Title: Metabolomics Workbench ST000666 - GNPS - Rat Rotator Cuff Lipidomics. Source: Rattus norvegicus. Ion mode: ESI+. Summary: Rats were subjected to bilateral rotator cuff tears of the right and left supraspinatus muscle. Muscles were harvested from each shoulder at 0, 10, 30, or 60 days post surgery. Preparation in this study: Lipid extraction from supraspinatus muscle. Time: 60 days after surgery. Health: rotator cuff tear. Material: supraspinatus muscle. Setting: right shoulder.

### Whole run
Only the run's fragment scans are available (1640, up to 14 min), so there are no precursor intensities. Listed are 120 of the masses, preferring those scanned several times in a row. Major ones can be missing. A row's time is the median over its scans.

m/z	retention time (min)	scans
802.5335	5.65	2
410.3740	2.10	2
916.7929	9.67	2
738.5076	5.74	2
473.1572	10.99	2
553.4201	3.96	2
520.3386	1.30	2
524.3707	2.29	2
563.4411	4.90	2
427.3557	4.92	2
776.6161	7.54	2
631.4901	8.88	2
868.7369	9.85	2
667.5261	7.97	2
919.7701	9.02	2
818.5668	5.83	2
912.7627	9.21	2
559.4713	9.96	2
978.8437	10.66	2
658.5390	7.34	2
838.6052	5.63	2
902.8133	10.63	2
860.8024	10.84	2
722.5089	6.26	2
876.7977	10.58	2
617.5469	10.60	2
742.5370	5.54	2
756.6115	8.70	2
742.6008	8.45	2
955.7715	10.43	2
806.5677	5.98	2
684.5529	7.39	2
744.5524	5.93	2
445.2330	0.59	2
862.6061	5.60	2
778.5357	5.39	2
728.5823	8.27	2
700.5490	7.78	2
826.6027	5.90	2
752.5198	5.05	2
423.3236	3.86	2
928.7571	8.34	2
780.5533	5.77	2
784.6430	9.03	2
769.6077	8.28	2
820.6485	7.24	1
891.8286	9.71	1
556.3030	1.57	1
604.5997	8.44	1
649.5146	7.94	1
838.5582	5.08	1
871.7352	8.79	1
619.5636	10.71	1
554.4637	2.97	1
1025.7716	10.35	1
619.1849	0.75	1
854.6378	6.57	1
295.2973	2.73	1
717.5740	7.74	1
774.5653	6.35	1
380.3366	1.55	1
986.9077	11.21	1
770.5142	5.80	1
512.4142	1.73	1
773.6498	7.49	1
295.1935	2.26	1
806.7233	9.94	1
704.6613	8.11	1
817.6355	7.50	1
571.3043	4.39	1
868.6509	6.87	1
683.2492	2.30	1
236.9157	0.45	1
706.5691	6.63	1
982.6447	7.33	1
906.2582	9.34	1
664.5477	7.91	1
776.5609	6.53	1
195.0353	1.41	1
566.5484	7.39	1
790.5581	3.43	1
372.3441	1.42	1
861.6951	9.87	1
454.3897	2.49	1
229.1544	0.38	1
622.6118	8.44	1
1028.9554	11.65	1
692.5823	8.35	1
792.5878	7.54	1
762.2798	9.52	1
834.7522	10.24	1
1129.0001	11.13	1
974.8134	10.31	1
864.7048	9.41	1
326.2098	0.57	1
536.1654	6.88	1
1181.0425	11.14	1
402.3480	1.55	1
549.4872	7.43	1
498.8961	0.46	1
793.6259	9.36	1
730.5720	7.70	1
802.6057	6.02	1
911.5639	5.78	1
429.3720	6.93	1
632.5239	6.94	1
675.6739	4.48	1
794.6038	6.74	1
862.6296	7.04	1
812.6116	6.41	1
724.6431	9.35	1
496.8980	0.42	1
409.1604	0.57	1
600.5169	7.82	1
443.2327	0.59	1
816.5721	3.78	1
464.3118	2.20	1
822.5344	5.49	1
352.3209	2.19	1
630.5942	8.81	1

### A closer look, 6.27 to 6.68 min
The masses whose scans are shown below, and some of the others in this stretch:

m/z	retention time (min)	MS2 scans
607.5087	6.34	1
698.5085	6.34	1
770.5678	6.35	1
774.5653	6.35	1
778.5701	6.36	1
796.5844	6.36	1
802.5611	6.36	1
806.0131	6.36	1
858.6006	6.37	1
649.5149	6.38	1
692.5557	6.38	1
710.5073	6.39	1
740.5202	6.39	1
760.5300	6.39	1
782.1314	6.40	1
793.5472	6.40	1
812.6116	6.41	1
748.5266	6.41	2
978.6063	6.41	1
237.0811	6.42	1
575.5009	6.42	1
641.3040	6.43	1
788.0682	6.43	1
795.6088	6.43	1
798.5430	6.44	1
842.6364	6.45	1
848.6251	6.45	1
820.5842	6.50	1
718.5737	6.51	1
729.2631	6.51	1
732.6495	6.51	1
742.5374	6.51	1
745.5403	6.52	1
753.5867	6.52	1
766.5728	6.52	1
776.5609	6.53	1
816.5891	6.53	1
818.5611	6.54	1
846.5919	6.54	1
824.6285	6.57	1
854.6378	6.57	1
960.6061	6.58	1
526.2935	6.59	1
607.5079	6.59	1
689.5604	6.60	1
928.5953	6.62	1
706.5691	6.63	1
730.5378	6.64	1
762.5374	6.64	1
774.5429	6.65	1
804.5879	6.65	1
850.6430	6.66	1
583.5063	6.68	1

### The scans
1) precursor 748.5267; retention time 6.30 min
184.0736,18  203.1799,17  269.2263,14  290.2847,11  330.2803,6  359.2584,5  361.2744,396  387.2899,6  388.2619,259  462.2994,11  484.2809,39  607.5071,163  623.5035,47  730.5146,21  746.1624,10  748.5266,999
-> A weak lead: PE O-38:7, C43H74NO7P, [M+H]+.
Peak assignments:
184.0736: C5H15NO4P+
203.1799: C15H23+
361.2744: C23H37O3+
484.2809: C25H43NO6P+
730.5146: C43H73NO6P+
748.5266: C43H75NO7P+ (precursor)

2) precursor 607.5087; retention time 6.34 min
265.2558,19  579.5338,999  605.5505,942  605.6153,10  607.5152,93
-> Likely inorganic or metal-containing ion.

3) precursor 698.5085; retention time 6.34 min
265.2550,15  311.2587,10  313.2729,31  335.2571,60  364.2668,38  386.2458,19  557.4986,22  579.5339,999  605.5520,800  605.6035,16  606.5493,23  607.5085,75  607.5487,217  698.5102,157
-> Formula candidates: C37H74NNaO7P+ 0.53. Top candidate: [M+Na]+ of C37H74NO7P. Under C37H74NNaO7P+: fragments: 607.5085 C34H72O6P+, 605.5520 C37H74NaO4+, 579.5339 C35H72NaO4+.

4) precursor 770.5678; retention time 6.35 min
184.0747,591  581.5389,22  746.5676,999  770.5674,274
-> Best ion formula, uncertain: C43H81NO8P+.

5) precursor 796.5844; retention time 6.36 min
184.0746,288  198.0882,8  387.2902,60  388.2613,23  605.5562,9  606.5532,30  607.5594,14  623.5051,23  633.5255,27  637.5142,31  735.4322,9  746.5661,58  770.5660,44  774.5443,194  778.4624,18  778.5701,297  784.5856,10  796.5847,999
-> Best ion formula, uncertain: C45H83NO8P+.

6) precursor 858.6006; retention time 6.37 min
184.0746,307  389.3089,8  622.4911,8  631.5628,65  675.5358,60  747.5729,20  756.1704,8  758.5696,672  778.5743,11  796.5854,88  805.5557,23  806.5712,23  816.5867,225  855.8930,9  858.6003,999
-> Ion C50H85NO8P+, likely [M+H]+ of C50H84NO8P; structure open. Class: Glycerophospholipids. This scan alone may not settle the call.
Peak assignments:
184.0746: C5H15NO4P+
631.5628: C41H75O4+
816.5867: C48H83NO7P+
858.6003: C50H85NO8P+ (precursor)

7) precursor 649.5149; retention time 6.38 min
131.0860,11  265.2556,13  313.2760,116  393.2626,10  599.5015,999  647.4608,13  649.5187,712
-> Best ion formula, uncertain: C43H69O4+. This scan alone may not settle the call.
Peak assignments:
313.2760: C19H37O3+
599.5015: C39H67O4+
649.5187: C43H69O4+ (precursor)

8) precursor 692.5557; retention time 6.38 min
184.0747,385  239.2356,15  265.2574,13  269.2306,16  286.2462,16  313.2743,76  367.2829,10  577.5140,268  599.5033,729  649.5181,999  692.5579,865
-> Likely inorganic or metal-containing ion.

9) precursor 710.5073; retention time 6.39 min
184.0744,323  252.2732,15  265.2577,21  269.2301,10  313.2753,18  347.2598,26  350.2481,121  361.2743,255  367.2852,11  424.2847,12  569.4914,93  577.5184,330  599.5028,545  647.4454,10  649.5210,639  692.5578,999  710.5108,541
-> Ion formula C40H73NO7P+; adduct and structure open. This scan alone may not settle the call.
Peak assignments:
184.0744: C5H15NO4P+
350.2481: C24H32NO+
361.2743: C23H37O3+
569.4914: C38H65O3+
577.5184: C37H69O4+
599.5028: C39H67O4+
649.5210: C39H72NO4P+•
710.5108: C40H73NO7P+ (precursor)

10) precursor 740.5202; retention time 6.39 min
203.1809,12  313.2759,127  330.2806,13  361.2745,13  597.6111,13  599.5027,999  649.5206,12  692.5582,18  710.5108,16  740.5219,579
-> Fragments are those of a phosphatidylethanolamine. Mass fits PE 36:4, C41H74NO8P, as [M+H]+.
Peak assignments:
599.5027: C39H67O4+
740.5219: C41H75NO8P+ (precursor)

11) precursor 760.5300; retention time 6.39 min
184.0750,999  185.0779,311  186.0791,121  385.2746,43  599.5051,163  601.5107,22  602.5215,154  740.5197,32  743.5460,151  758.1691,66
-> Level 3: PC O-36:8 | C44H74NO7P | [M+H]+. Sum composition; the individual chains are not resolved.
Peak assignments:
184.0750: C12H10NO+
385.2746: C25H37O3+
599.5051: C39H67O4+

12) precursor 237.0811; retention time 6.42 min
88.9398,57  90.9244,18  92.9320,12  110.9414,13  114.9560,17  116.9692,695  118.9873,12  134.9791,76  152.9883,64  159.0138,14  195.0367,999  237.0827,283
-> Likely inorganic or metal-containing ion.

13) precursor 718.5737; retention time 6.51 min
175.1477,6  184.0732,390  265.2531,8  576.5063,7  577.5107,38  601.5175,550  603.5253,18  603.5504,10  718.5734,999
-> Level 3: PC O-32:1 | C40H80NO7P | [M+H]+. Only the total of carbons and double bonds is known.
Peak assignments:
184.0732: C5H15NO4P+
601.5175: C39H69O4+
718.5734: C40H81NO7P+ (precursor)

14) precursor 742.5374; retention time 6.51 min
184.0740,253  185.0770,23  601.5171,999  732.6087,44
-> Ion formula C41H77NO8P+; adduct and structure open.
Peak assignments:
184.0740: C5H15NO4P+
601.5171: C39H69O4+

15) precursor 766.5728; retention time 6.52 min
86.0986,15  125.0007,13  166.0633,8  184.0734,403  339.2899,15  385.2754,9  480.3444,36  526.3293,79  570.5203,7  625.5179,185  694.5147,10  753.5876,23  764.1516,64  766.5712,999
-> ether phosphatidylcholine; PC O-36:5; C44H80NO7P; [M+H]+.
Peak assignments:
184.0734: C5H15NO4P+
480.3444: C24H51NO6P+
526.3293: C28H49NO6P+
766.5712: C44H81NO7P+ (precursor)

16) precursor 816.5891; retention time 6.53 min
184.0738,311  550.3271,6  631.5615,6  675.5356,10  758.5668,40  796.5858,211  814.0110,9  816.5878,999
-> ether phosphatidylcholine; PC O-40:8; C48H82NO7P; [M+H]+.
Peak assignments:
184.0738: C5H15NO4P+
816.5878: C48H83NO7P+ (precursor)

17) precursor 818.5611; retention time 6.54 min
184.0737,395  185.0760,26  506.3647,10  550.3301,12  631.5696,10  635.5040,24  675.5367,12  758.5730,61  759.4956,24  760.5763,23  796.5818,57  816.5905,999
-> Best ion formula, uncertain: C45H82NNaO8P+. This ion alone may not settle the call.

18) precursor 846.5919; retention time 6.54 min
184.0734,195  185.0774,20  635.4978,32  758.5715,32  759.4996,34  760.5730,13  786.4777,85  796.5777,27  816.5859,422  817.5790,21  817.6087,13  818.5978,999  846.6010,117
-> Precursor loses CO to 818.5978, CH2O to 816.5859.

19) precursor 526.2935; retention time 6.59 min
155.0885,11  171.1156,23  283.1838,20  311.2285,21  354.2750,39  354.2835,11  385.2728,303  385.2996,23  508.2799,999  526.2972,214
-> LPE 22:6, C27H44NO7P, [M+H]+; lysophosphatidylethanolamine by its class-specific fragments. Double-bond position and branching are not determined.
Peak assignments:
508.2799: C27H43NO6P+
526.2972: C27H45NO7P+ (precursor)

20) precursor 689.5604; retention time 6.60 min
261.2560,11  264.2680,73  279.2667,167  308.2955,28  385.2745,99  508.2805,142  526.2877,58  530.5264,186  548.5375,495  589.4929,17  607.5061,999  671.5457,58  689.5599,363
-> Ion C38H78N2O6P+, likely [M+H]+ of C38H77N2O6P; structure open.
Peak assignments:
264.2680: C18H34N+
548.5375: C36H70NO2+
671.5457: C38H76N2O5P+
689.5599: C38H78N2O6P+ (precursor)

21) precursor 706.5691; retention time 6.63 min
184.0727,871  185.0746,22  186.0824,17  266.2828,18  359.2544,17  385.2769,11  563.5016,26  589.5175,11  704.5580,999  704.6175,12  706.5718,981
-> ether phosphatidylcholine; PC O-31:0; C39H80NO7P; [M+H]+.
Peak assignments:
184.0727: C5H15NO4P+
706.5718: C39H81NO7P+ (precursor)

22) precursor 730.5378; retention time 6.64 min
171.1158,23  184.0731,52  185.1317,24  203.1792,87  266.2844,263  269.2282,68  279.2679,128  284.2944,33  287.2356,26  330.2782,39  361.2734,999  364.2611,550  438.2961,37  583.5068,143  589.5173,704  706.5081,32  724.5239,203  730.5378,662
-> Ion formula C40H77NO8P+; adduct and structure open.
Peak assignments:
184.0731: C5H15NO4P+
203.1792: C15H23+
266.2844: C18H36N+
269.2282: C20H29+
279.2679: C19H35O+
361.2734: C23H37O3+
364.2611: C18H39NO4P+
583.5068: C39H67O3+
589.5173: C38H69O4+
730.5378: C40H77NO8P+ (precursor)

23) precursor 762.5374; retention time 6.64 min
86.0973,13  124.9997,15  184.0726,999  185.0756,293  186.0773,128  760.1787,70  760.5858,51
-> ether phosphatidylcholine; PC O-36:7; C44H76NO7P; [M+H]+. Sum composition; the individual chains are not resolved.
Peak assignments:
184.0726: C5H15NO4P+

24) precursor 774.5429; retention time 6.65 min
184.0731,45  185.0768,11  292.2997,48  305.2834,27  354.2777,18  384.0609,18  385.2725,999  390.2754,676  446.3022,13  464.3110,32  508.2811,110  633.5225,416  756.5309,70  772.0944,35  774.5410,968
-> Ion C45H77NO7P+, likely [M+H]+ of C45H76NO7P; structure open. Class: Glycerophospholipids.
Peak assignments:
184.0731: C5H15NO4P+
292.2997: C20H38N+
390.2754: C20H41NO4P+
508.2811: C27H43NO6P+
756.5309: C45H75NO6P+
774.5410: C45H77NO7P+ (precursor)

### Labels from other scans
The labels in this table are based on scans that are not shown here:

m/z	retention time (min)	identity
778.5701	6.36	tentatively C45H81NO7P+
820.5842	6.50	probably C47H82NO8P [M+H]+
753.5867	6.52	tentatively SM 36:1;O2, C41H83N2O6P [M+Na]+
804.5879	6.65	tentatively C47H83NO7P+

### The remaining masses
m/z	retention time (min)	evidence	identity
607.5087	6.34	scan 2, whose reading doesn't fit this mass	unlabelled
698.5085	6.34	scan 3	unlabelled
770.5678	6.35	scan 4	tentatively C43H81NO8P+
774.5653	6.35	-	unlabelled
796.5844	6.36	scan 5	tentatively C45H83NO8P+
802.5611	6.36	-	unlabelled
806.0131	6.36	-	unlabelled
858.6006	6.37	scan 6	probably C50H84NO8P [M+H]+
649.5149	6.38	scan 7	tentatively C43H69O4+
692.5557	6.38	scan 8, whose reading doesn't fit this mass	unlabelled
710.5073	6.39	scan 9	probably C40H73NO7P+
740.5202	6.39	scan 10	PE 36:4, C41H74NO8P [M+H]+
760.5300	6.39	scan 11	PC O-36:8, C44H74NO7P [M+H]+
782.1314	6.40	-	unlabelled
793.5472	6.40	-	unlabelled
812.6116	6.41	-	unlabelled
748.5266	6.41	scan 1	tentatively PE O-38:7, C43H74NO7P [M+H]+
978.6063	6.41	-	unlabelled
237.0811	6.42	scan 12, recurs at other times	probably an inorganic or metal-containing ion (perhaps background, or a peak's tail)
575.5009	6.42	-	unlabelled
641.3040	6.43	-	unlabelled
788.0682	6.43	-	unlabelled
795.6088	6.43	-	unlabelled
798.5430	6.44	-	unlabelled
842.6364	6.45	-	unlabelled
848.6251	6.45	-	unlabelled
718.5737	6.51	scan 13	PC O-32:1, C40H80NO7P [M+H]+
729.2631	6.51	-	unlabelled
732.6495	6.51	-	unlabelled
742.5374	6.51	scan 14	C41H77NO8P+
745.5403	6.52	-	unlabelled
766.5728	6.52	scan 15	PC O-36:5, C44H80NO7P [M+H]+
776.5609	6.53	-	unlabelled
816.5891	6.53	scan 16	PC O-40:8, C48H82NO7P [M+H]+
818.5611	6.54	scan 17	tentatively C45H82NNaO8P+
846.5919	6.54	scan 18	unlabelled
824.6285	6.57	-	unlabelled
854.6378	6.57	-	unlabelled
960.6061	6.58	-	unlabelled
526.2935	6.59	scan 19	LPE 22:6, C27H44NO7P [M+H]+
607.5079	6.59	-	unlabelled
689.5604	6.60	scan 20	probably C38H77N2O6P [M+H]+
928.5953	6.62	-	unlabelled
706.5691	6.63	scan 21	PC O-31:0, C39H80NO7P [M+H]+
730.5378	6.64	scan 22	C40H77NO8P+
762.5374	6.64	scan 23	PC O-36:7, C44H76NO7P [M+H]+
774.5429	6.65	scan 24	probably C45H76NO7P [M+H]+
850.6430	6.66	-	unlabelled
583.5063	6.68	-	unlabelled